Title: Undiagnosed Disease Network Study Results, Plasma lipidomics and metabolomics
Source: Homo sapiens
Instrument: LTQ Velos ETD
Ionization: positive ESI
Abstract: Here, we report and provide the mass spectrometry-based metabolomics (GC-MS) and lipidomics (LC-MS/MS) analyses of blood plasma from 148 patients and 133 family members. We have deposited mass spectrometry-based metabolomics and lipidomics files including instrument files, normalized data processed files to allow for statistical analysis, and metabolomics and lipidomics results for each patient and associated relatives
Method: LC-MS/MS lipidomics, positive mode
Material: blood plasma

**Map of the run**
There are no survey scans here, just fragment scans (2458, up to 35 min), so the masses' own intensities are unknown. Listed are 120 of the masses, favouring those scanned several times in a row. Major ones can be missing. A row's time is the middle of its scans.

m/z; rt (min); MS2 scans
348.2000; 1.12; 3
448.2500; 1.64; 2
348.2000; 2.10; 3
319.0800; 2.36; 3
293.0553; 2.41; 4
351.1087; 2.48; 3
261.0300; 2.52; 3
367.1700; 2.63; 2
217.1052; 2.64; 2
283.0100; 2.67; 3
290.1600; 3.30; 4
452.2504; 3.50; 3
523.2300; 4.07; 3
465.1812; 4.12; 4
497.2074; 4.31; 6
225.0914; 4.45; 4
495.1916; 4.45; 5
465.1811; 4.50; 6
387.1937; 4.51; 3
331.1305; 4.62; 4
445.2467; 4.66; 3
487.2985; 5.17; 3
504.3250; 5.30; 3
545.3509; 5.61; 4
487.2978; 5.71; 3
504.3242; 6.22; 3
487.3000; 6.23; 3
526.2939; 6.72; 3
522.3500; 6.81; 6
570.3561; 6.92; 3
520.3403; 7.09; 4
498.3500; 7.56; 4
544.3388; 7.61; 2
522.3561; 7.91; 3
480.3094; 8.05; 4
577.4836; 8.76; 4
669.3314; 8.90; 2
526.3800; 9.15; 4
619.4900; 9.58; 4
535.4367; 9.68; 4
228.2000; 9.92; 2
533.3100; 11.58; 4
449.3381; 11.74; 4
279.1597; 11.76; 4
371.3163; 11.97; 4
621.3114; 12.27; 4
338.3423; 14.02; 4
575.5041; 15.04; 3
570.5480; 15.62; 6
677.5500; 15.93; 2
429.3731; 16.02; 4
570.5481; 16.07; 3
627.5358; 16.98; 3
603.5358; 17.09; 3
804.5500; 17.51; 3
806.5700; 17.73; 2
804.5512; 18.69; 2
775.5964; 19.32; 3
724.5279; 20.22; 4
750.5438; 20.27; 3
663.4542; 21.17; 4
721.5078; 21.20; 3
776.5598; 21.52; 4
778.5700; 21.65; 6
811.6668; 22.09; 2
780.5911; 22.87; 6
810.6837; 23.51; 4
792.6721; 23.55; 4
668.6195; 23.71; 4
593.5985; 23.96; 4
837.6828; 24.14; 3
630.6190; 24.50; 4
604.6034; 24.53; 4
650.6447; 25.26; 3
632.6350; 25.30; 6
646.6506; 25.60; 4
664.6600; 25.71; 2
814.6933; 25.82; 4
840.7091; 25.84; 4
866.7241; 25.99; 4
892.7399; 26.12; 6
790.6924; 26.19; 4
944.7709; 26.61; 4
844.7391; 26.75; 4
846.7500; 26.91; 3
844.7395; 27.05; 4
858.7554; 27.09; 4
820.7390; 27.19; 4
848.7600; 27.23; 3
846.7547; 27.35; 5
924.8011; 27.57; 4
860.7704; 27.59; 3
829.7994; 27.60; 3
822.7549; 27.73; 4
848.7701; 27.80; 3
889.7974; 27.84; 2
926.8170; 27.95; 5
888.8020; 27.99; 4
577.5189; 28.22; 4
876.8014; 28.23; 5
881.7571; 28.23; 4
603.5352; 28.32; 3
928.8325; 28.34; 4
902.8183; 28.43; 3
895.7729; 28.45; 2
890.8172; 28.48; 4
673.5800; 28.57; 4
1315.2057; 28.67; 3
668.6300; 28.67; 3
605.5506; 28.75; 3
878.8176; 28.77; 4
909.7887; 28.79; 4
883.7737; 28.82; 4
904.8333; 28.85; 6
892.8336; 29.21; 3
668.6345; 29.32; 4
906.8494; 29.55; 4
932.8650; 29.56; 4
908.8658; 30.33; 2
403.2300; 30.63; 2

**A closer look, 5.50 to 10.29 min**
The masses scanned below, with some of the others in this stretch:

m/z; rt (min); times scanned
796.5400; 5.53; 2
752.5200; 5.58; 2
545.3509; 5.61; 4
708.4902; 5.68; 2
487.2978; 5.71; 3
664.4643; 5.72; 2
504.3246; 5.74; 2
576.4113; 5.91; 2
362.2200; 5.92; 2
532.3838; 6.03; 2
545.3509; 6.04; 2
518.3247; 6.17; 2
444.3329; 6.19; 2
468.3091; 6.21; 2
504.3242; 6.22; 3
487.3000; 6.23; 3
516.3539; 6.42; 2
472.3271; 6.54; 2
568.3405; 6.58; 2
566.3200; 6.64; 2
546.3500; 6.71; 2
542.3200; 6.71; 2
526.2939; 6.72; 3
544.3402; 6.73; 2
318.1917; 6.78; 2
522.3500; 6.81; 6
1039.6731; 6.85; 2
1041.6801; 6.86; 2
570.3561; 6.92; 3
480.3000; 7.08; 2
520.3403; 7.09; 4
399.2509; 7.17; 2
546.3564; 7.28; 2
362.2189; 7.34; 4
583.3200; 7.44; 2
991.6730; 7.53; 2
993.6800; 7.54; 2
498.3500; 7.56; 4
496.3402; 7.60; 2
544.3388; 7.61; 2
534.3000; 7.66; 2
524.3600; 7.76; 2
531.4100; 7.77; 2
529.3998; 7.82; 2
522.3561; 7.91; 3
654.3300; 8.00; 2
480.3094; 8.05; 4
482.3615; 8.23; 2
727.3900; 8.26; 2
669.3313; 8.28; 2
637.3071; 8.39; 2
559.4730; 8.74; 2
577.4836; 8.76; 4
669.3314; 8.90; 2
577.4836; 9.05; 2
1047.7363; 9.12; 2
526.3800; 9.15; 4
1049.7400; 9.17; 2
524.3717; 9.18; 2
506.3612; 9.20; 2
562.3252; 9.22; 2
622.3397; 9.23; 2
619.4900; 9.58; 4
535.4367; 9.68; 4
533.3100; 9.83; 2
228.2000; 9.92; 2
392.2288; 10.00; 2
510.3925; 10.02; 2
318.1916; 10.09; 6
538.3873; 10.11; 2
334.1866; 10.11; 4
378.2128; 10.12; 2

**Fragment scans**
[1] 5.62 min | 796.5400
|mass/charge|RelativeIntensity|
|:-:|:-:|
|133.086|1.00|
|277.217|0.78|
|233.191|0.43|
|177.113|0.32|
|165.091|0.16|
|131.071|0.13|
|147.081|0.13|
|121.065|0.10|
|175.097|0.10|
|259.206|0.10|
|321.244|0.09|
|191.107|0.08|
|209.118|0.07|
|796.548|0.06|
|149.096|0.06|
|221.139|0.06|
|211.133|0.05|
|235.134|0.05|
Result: C40H78NO14+; most likely C40H74O14 as [M+NH4]+. No structure assigned.
Possible structures for C40H74O14 [M+NH4]+ (probability):
- 0.46 Triton X-100.13, CC(C)(C)CC(C)(C)c1ccc(OCCOCCOCCOCCOCCOCCOCCOCCOCCOCCOCCOCCOCCO)cc1
- 0.13 CCCCCCCCc1ccc(OCCOCCOCCOCCOCCOCCOCCOCCOCCOCCOCCOCCOCCO)cc1
- 0.41 none of these
Peak assignments:
- 121.065 C8H9O+
- 131.071 C6H11O3+
- 133.086 C6H13O3+
- 147.081 C10H11O+
- 149.096 C10H13O+
- 165.091 C10H13O2+
- 175.097 C8H15O4+
- 177.113 C8H17O4+
- 191.107 C12H15O2+
- 209.118 C12H17O3+
- 211.133 C12H19O3+
- 221.139 C10H21O5+
- 233.191 C16H25O+
- 235.134 C14H19O3+
- 259.206 C18H27O+
- 277.217 C18H29O2+
- 321.244 C20H33O3+
- 796.548 C40H78NO14+ precursor

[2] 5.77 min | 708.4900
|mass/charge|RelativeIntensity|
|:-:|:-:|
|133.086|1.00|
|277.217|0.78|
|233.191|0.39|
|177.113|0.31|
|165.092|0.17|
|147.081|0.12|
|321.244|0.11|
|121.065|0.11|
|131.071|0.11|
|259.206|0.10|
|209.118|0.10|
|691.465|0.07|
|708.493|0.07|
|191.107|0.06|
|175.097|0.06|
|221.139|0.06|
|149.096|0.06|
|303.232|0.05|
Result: C36H70NO12+; most likely C36H66O12 as [M+NH4]+. No structure assigned.
Possible structures for C36H66O12 [M+NH4]+ (probability):
- 0.44 Octoxynol-11, CC(C)(C)CC(C)(C)c1ccc(OCCOCCOCCOCCOCCOCCOCCOCCOCCOCCOCCO)cc1
- 0.20 CCCCCCCCc1ccc(OCCOCCOCCOCCOCCOCCOCCOCCOCCOCCOCCO)cc1
- 0.36 none of these
Peak assignments:
- 121.065 C8H9O+
- 131.071 C6H11O3+
- 133.086 C6H13O3+
- 147.081 C10H11O+
- 149.096 C10H13O+
- 165.092 C10H13O2+
- 175.097 C8H15O4+
- 177.113 C8H17O4+
- 191.107 C12H15O2+
- 209.118 C12H17O3+
- 221.139 C10H21O5+
- 233.191 C16H25O+
- 259.206 C18H27O+
- 277.217 C18H29O2+
- 303.232 C20H31O2+
- 321.244 C20H33O3+
- 691.465 C36H67O12+ (NH3 lost)
- 708.493 C36H70NO12+ precursor

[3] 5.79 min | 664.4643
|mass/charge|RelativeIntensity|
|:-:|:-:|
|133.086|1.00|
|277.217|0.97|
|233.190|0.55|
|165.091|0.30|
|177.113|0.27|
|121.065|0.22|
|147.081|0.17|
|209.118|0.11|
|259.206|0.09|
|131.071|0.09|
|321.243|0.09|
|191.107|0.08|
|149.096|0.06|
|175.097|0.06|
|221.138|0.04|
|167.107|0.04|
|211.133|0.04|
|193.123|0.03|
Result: C34H66NO11+; most likely C34H62O11 as [M+NH4]+. No structure assigned. Class: Benzene and substituted derivatives.
Possible structures for C34H62O11 [M+NH4]+ (probability):
- 0.47 Oxtoxynol-10, CC(C)(C)CC(C)(C)c1ccc(OCCOCCOCCOCCOCCOCCOCCOCCOCCOCCO)cc1
- 0.09 CCCCCCCCc1ccc(OCCOCCOCCOCCOCCOCCOCCOCCOCCOCCO)cc1
- 0.03 CCCCCC(C)(C)c1ccc(OCCOCCOCCOCCOCCOCCOCCOCCOCCOCCO)cc1
- 0.41 none of these
Peak assignments:
- 121.065 C8H9O+
- 131.071 C6H11O3+
- 133.086 C6H13O3+
- 147.081 C10H11O+
- 149.096 C10H13O+
- 165.091 C10H13O2+
- 175.097 C8H15O4+
- 177.113 C8H17O4+
- 191.107 C12H15O2+
- 209.118 C12H17O3+
- 221.138 C10H21O5+
- 233.190 C16H25O+
- 259.206 C18H27O+
- 277.217 C18H29O2+
- 321.243 C20H33O3+

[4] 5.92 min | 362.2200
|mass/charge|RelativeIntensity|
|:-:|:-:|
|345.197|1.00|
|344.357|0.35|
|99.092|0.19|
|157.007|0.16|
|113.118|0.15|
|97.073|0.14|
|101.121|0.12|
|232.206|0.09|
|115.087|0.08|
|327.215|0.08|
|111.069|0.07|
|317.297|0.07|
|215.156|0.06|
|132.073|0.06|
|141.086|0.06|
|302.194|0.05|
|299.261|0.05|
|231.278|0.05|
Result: Fragments with one fitting formula: 115.087 C5H11N2O+, 99.092 C5H11N2+.

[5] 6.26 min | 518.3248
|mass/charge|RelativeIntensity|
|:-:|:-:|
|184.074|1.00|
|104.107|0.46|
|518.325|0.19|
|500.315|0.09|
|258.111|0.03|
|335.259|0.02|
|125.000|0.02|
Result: Lipid: LPC 18:3 (C26H48NO7P, [M+H]+).
Peak assignments:
- 104.107 C5H14NO+
- 184.074 C5H15NO4P+
- 500.315 C26H47NO6P+ (H2O lost)
- 518.325 C26H49NO7P+ precursor

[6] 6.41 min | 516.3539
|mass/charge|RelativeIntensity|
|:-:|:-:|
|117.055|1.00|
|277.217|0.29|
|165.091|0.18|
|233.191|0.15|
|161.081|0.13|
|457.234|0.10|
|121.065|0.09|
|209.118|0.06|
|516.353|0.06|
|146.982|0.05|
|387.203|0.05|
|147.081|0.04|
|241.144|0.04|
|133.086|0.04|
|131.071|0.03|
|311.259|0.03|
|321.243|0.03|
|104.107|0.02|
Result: C27H50NO8+; most likely C27H46O8 as [M+NH4]+. No structure assigned. Class: Benzene and substituted derivatives.
Possible structures for C27H46O8 [M+NH4]+ (probability):
- 0.23 COC(=O)COCCOCCOCCOCCOCCOc1ccc(C(C)(C)CC(C)(C)C)cc1 (in silico)
- 0.77 none of these
Peak assignments:
- 117.055 C5H9O3+
- 121.065 C8H9O+
- 147.081 C10H11O+
- 161.081 C7H13O4+
- 165.091 C10H13O2+
- 209.118 C12H17O3+
- 233.191 C16H25O+
- 277.217 C18H29O2+
- 387.203 C19H31O8+
- 516.353 C27H50NO8+ precursor

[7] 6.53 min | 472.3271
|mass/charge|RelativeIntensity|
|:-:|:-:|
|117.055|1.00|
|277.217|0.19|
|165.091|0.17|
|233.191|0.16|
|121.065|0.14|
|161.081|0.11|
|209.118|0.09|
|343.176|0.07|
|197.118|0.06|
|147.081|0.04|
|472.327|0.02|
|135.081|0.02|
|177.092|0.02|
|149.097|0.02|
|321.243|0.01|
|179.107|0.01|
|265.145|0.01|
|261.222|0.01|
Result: C25H46NO7+; most likely C25H42O7 as [M+NH4]+. No structure assigned. Class: Benzene and substituted derivatives.
Possible structures for C25H42O7 [M+NH4]+ (probability):
- 0.21 COC(=O)COCCOCCOCCOCCOc1ccc(C(C)(C)CC(C)(C)C)cc1 (in silico)
- 0.04 CCCCCCCCc1ccc(OCCOCCOCCOCCOCC(=O)OC)cc1
- 0.75 none of these
Peak assignments:
- 117.055 C5H9O3+
- 121.065 C8H9O+
- 161.081 C7H13O4+
- 165.091 C10H13O2+
- 197.118 C11H17O3+
- 209.118 C12H17O3+
- 233.191 C16H25O+
- 277.217 C18H29O2+
- 343.176 C17H27O7+
- 472.327 C25H46NO7+ precursor

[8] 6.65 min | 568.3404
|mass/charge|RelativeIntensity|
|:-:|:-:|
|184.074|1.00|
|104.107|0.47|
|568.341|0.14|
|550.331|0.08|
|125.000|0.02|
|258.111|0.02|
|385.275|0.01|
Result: [M+H]+ of LPC 22:6, C30H50NO7P (rule-based lipid annotation). Double-bond position and branching are not determined.
Peak assignments:
- 104.107 C5H14NO+
- 184.074 C5H15NO4P+
- 550.331 C30H49NO6P+ (H2O lost)
- 568.341 C30H51NO7P+ precursor

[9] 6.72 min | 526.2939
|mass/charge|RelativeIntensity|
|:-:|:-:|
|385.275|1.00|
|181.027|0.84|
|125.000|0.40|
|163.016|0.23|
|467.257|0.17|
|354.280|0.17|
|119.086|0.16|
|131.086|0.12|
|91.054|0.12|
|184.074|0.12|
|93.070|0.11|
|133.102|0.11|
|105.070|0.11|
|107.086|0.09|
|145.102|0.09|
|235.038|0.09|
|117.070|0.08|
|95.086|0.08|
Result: Ion formula C27H45NO7P+; adduct and structure open. Class: Glycerophospholipids.
Peak assignments:
- 91.054 C7H7+
- 93.070 C7H9+
- 95.086 C7H11+
- 105.070 C8H9+
- 107.086 C8H11+
- 117.070 C9H9+
- 119.086 C9H11+
- 125.000 C2H6O4P+
- 131.086 C10H11+
- 133.102 C10H13+
- 145.102 C11H13+
- 163.016 C5H8O4P+
- 181.027 C5H10O5P+
- 184.074 C5H15NO4P+
- 235.038 C8H12O6P+
- 354.280 C24H36NO+
- 385.275 C25H37O3+
- 467.257 C25H40O6P+ (C2H5NO lost)

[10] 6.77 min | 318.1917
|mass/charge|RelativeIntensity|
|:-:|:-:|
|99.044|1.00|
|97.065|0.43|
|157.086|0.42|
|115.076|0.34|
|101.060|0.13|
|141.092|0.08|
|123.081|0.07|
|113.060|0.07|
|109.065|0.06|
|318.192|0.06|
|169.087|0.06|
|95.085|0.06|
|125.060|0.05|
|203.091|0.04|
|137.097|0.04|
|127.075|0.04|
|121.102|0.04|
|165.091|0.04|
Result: Ion formula C15H28NO6+; adduct and structure open.
Peak assignments:
- 95.085 C7H11+
- 97.065 C6H9O+
- 99.044 C5H7O2+
- 101.060 C5H9O2+
- 109.065 C7H9O+
- 113.060 C6H9O2+
- 115.076 C6H11O2+
- 123.081 C8H11O+
- 125.060 C7H9O2+
- 127.075 C7H11O2+
- 137.097 C9H13O+
- 141.092 C8H13O2+
- 157.086 C8H13O3+
- 169.087 C9H13O3+
- 203.091 C9H15O5+
- 318.192 C15H28NO6+ precursor

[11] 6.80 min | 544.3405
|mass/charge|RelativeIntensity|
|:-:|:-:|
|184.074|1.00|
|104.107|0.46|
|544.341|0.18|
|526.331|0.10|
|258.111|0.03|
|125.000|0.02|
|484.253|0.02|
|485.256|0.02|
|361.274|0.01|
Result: Lipid: LPC 20:4 (C28H50NO7P, [M+H]+). The chain is known only by its carbons and double bonds.
Peak assignments:
- 104.107 C5H14NO+
- 184.074 C5H15NO4P+
- 526.331 C28H49NO6P+ (H2O lost)
- 544.341 C28H51NO7P+ precursor

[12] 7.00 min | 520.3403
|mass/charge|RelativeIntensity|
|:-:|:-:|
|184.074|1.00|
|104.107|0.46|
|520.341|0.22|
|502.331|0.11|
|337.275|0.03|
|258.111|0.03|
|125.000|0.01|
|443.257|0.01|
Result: Level 3: LPC 18:2 | C26H50NO7P | [M+H]+.
Peak assignments:
- 104.107 C5H14NO+
- 184.074 C5H15NO4P+
- 502.331 C26H49NO6P+ (H2O lost)
- 520.341 C26H51NO7P+ precursor

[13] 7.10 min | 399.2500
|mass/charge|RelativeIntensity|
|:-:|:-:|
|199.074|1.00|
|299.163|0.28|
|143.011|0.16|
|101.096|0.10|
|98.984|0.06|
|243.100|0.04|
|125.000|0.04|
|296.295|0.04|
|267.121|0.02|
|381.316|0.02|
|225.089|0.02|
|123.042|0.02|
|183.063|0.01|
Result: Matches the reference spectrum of Tri(butoxyethyl)phosphate. Formula C18H39O7P, ion [M+H]+, structure CCCCOCCOP(=O)(OCCOCCCC)OCCOCCCC. Belongs to Organic phosphoric acids and derivatives.
Peak assignments:
- 98.984 H4O4P+
- 101.096 C6H13O+ (piece *CCOCCCC)
- 125.000 C2H6O4P+
- 143.011 C2H8O5P+
- 199.074 C6H16O5P+
- 225.089 C8H18O5P+
- 243.100 C8H20O6P+
- 299.163 C12H28O6P+ (piece *OP(=O)(OCCOCCCC)OCCOCCCC)

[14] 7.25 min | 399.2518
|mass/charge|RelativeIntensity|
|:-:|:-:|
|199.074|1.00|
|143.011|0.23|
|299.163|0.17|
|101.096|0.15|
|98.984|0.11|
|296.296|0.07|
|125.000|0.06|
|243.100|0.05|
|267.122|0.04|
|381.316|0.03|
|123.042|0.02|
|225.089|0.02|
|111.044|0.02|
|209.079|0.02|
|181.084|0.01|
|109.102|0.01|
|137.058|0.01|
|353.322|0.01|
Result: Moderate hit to Tri(butoxyethyl)phosphate, O(CCCC)CCOP(=O)(OCCOCCCC)OCCOCCCC; C18H39O7P as [M+H]+. The formula is firmer than the structure. Class: Organic phosphoric acids and derivatives.
Peak assignments:
- 125.000 C2H6O4P+
- 143.011 C2H8O5P+
- 199.074 C6H16O5P+
- 225.089 C8H18O5P+
- 243.100 C8H20O6P+
- 299.163 C12H28O6P+

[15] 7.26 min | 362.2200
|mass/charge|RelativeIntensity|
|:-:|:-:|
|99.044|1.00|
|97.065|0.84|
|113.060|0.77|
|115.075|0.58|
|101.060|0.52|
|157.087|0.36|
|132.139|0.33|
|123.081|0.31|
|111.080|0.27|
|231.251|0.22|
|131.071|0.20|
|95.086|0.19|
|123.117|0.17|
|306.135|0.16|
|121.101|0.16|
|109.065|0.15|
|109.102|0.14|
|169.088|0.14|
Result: Ion formula C17H32NO7+; adduct and structure open.
Peak assignments:
- 95.086 C7H11+
- 97.065 C6H9O+
- 99.044 C5H7O2+
- 101.060 C5H9O2+
- 109.065 C7H9O+
- 109.102 C8H13+
- 111.080 C7H11O+
- 113.060 C6H9O2+
- 115.075 C6H11O2+
- 121.101 C9H13+
- 123.081 C8H11O+
- 123.117 C9H15+
- 131.071 C6H11O3+
- 157.087 C8H13O3+
- 169.088 C12H11N+•

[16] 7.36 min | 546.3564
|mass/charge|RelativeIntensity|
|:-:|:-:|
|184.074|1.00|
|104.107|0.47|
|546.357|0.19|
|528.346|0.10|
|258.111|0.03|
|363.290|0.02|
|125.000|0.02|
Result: Fragments are those of a lysophosphatidylcholine. Mass fits LPC 20:3, C28H52NO7P, as [M+H]+. The chain is known only by its carbons and double bonds.
Peak assignments:
- 104.107 C5H14NO+
- 184.074 C5H15NO4P+
- 528.346 C28H51NO6P+ (H2O lost)
- 546.357 C28H53NO7P+ precursor

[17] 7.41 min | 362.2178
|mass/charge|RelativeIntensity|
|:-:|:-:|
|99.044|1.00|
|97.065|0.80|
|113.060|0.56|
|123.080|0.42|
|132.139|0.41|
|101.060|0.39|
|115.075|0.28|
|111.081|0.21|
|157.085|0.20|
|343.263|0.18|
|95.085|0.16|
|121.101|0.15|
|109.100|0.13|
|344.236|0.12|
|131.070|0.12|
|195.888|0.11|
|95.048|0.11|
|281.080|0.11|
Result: Ion formula C17H32NO7+; adduct and structure open.
Peak assignments:
- 95.048 C6H7O+
- 95.085 C7H11+
- 97.065 C6H9O+
- 99.044 C5H7O2+
- 101.060 C5H9O2+
- 111.081 C7H11O+
- 113.060 C6H9O2+
- 115.075 C6H11O2+
- 121.101 C9H13+
- 123.080 C8H11O+
- 131.070 C6H11O3+
- 157.085 C8H13O3+

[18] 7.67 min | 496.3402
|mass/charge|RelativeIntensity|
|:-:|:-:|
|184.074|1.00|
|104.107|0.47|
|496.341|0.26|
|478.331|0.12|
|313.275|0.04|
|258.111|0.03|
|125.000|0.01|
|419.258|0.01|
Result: LPC 16:0, C24H50NO7P, [M+H]+; lysophosphatidylcholine by its class-specific fragments.
Peak assignments:
- 104.107 C5H14NO+
- 184.074 C5H15NO4P+
- 478.331 C24H49NO6P+ (H2O lost)
- 496.341 C24H51NO7P+ precursor

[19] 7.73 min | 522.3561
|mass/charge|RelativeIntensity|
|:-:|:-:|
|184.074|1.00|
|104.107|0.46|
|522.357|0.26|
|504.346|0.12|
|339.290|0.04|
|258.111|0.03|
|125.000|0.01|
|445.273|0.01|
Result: lysophosphatidylcholine; LPC 18:1; C26H52NO7P; [M+H]+.
Peak assignments:
- 104.107 C5H14NO+
- 184.074 C5H15NO4P+
- 504.346 C26H51NO6P+ (H2O lost)
- 522.357 C26H53NO7P+ precursor

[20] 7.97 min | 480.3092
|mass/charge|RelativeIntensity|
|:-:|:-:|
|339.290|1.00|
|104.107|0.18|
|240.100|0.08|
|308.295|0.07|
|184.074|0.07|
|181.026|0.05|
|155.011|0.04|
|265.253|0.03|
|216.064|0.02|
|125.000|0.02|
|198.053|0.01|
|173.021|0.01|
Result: Ion formula C23H47NO7P+; adduct and structure open.
Peak assignments:
- 104.107 C5H14NO+
- 155.011 C3H8O5P+
- 181.026 C5H10O5P+
- 184.074 C5H15NO4P+
- 240.100 C8H19NO5P+
- 308.295 C20H38NO+
- 339.290 C21H39O3+

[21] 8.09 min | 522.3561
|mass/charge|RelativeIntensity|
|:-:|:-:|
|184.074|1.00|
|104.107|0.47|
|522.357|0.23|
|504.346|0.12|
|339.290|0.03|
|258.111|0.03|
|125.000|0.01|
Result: Level 3: LPC 18:1 | C26H52NO7P | [M+H]+. The chain is known only by its carbons and double bonds.
Peak assignments:
- 104.107 C5H14NO+
- 184.074 C5H15NO4P+
- 504.346 C26H51NO6P+ (H2O lost)
- 522.357 C26H53NO7P+ precursor

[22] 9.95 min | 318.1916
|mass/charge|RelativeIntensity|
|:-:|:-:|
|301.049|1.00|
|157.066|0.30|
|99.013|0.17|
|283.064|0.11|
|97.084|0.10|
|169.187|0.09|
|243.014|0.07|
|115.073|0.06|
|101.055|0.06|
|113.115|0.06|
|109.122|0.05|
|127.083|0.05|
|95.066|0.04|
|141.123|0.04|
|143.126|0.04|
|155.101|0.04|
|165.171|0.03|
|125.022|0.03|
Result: Ion formula C15H28NO6+; adduct and structure open. A better scan would help confirm this. Some main peaks are unassigned, so the spectrum may be mixed.

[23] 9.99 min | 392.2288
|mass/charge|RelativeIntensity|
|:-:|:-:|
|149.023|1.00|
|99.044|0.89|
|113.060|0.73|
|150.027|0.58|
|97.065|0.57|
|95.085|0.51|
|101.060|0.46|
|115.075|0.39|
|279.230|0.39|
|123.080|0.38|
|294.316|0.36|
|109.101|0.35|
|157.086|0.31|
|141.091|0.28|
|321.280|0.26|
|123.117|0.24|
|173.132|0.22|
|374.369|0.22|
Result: Fragments with one fitting formula: 173.132 C13H17+, 157.086 C8H13O3+, 141.091 C8H13O2+, 123.117 C9H15+, 123.080 C8H11O+, 109.101 C8H13+, 99.044 C5H7O2+, 97.065 C6H9O+, 95.085 C7H11+.

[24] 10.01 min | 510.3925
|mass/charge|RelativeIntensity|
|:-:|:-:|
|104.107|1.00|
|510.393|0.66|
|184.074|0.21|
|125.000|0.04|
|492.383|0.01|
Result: Likely the lipid LPC O-18:0 (C26H56NO6P, [M+H]+).
Peak assignments:
- 104.107 C5H14NO+
- 125.000 C2H6O4P+
- 184.074 C5H15NO4P+
- 510.393 C26H57NO6P+ precursor

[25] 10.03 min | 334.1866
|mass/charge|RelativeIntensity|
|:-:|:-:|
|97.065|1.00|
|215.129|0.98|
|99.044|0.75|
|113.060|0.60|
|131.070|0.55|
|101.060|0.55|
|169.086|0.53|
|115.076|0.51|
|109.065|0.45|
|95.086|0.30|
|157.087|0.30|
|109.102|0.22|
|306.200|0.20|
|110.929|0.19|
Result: Ion formula probably C15H28NO7+. The call may need more than this one scan.
Peak assignments:
- 95.086 C7H11+
- 97.065 C6H9O+
- 99.044 C5H7O2+
- 101.060 C5H9O2+
- 109.065 C7H9O+
- 109.102 C8H13+
- 113.060 C6H9O2+
- 115.076 C6H11O2+
- 131.070 C6H11O3+
- 169.086 C9H13O3+
- 215.129 C11H19O4+

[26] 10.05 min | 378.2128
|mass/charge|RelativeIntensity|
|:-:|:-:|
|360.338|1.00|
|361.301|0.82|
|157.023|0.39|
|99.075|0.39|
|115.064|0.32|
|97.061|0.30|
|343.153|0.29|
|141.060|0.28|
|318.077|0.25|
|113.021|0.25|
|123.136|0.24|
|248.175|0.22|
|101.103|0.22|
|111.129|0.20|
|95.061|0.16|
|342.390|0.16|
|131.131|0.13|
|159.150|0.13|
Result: Ion formula probably C17H32NO8+. A better scan would help confirm this.

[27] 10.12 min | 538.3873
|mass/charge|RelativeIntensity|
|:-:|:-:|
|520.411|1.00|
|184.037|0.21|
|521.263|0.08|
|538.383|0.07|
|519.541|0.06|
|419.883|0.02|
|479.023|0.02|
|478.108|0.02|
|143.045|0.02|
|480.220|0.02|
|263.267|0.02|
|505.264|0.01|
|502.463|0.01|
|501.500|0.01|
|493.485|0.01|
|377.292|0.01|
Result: Ion formula C27H57NO7P+; adduct and structure open. A better scan would help confirm this. Some main peaks are unassigned, so the spectrum may be mixed.

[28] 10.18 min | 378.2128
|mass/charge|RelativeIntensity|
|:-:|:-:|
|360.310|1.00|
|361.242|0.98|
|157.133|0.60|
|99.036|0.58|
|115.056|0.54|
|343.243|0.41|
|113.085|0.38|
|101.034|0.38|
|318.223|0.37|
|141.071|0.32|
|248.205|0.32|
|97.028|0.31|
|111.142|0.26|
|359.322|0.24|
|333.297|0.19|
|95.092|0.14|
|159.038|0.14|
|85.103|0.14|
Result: Fragments with one fitting formula: 141.071 C11H9+, 101.034 C3H5N2O2+.

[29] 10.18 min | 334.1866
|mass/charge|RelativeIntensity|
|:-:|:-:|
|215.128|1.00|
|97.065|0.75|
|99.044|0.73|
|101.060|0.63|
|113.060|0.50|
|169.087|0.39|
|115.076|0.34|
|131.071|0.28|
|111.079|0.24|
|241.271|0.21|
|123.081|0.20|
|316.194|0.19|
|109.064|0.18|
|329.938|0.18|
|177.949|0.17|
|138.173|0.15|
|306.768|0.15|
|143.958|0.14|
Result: Ion formula probably C15H28NO7+. The call may need more than this one scan.
Peak assignments:
- 97.065 C6H9O+
- 99.044 C5H7O2+
- 101.060 C5H9O2+
- 109.064 C7H9O+
- 113.060 C6H9O2+
- 115.076 C6H11O2+
- 123.081 C8H11O+
- 131.071 C6H11O3+
- 169.087 C9H13O3+
- 215.128 C11H19O4+

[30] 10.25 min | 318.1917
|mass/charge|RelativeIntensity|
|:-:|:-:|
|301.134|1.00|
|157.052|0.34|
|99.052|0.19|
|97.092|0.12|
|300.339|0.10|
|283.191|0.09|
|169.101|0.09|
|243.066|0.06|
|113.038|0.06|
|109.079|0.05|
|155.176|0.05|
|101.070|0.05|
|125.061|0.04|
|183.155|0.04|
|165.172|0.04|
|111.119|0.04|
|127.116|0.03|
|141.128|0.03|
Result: Ion formula C15H28NO6+; adduct and structure open. A better scan would help confirm this. Some main peaks are unassigned, so the spectrum may be mixed.

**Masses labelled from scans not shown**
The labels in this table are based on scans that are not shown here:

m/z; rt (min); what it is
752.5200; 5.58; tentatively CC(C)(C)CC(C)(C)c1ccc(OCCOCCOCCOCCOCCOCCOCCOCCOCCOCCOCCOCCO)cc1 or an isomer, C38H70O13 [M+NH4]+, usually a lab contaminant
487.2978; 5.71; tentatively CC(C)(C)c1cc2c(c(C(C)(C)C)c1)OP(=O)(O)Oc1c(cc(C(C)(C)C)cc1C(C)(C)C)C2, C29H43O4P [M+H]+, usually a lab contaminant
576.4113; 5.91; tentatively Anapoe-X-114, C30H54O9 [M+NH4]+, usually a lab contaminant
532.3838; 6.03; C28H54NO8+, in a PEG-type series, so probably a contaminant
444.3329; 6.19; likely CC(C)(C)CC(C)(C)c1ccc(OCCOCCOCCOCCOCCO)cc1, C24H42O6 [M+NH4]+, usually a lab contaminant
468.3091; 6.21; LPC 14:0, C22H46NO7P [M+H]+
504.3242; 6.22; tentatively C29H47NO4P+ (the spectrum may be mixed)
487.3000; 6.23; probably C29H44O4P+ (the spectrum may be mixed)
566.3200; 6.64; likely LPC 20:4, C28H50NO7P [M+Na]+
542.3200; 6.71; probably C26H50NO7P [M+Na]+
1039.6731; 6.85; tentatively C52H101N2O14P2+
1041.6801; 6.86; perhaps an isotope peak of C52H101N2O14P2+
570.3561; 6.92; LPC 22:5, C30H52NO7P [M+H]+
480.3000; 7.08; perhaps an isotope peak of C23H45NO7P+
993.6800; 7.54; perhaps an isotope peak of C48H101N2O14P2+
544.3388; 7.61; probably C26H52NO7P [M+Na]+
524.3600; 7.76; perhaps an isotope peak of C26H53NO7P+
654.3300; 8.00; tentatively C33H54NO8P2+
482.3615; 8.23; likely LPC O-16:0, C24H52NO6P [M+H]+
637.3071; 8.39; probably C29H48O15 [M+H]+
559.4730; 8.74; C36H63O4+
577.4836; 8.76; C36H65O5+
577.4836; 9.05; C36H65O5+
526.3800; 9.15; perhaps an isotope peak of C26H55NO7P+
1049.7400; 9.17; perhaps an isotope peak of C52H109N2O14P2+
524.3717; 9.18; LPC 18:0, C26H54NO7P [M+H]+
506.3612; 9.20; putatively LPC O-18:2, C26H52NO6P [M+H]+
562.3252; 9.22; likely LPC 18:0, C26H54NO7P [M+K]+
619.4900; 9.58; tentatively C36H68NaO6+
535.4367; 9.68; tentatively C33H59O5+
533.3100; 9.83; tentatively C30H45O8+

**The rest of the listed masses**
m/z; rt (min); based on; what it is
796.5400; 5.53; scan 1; probably C40H74O14 [M+NH4]+
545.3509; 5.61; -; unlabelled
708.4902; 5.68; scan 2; probably C36H66O12 [M+NH4]+, in a PEG-type series, so probably a contaminant
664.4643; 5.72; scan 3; probably C34H62O11 [M+NH4]+, in a PEG-type series, so probably a contaminant
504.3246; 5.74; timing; probably [M+NH4]+ of the molecule that gives 487.2978 (C29H43O4P), usually a lab contaminant
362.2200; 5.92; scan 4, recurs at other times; unlabelled (perhaps background, or a peak's tail)
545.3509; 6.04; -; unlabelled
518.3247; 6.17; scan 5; LPC 18:3, C26H48NO7P [M+H]+
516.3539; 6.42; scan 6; probably C27H46O8 [M+NH4]+
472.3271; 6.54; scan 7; probably C25H42O7 [M+NH4]+
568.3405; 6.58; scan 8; LPC 22:6, C30H50NO7P [M+H]+
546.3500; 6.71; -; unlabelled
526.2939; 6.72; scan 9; C27H45NO7P+
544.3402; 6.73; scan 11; LPC 20:4, C28H50NO7P [M+H]+
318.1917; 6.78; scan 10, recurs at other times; C15H28NO6+ (perhaps background, or a peak's tail)
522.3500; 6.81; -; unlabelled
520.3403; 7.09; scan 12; LPC 18:2, C26H50NO7P [M+H]+
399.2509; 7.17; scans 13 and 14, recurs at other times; putatively Tri(butoxyethyl)phosphate, C18H39O7P [M+H]+, usually a lab contaminant (perhaps background, or a peak's tail)
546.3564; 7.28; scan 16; LPC 20:3, C28H52NO7P [M+H]+
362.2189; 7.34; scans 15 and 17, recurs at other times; C17H32NO7+ (perhaps background, or a peak's tail)
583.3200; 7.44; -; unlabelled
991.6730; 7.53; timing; probably [2M+H]+ of the molecule that gives 496.3402 (LPC 16:0)
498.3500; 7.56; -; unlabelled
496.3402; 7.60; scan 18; LPC 16:0, C24H50NO7P [M+H]+
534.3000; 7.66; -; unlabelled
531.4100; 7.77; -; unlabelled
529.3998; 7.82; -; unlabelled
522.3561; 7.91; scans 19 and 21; LPC 18:1, C26H52NO7P [M+H]+
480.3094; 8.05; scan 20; C23H47NO7P+
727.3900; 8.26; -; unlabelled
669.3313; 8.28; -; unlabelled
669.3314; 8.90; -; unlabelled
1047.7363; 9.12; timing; probably [2M+H]+ of the molecule that gives 524.3717 (LPC 18:0)
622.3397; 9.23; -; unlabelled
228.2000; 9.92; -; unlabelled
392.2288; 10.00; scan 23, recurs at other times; unlabelled (perhaps background, or a peak's tail)
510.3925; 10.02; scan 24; likely LPC O-18:0, C26H56NO6P [M+H]+
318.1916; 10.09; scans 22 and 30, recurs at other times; probably C15H28NO6+ (the spectrum may be mixed) (perhaps background, or a peak's tail)
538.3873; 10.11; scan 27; probably C27H57NO7P+ (the spectrum may be mixed)
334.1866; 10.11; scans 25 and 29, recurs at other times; tentatively C15H28NO7+ (perhaps background, or a peak's tail)
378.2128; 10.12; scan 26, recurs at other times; tentatively C17H32NO8+ (perhaps background, or a peak's tail)

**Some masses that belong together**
- At 5.71 min, 2 masses probably come from one molecule, tentatively CC(C)(C)c1cc2c(c(C(C)(C)C)c1)OP(=O)(O)Oc1c(cc(C(C)(C)C)cc1C(C)(C)C)C2 (C29H43O4P), usually a lab contaminant: 487.2978 [M+H]+ and 504.3246 [M+NH4]+.
- At 7.60 min, 2 masses probably come from one molecule, LPC 16:0 (C24H50NO7P): 496.3402 [M+H]+ and 991.6730 [2M+H]+.
- At 9.18 min, 2 masses probably come from one molecule, LPC 18:0 (C26H54NO7P): 524.3717 [M+H]+ and 1047.7363 [2M+H]+.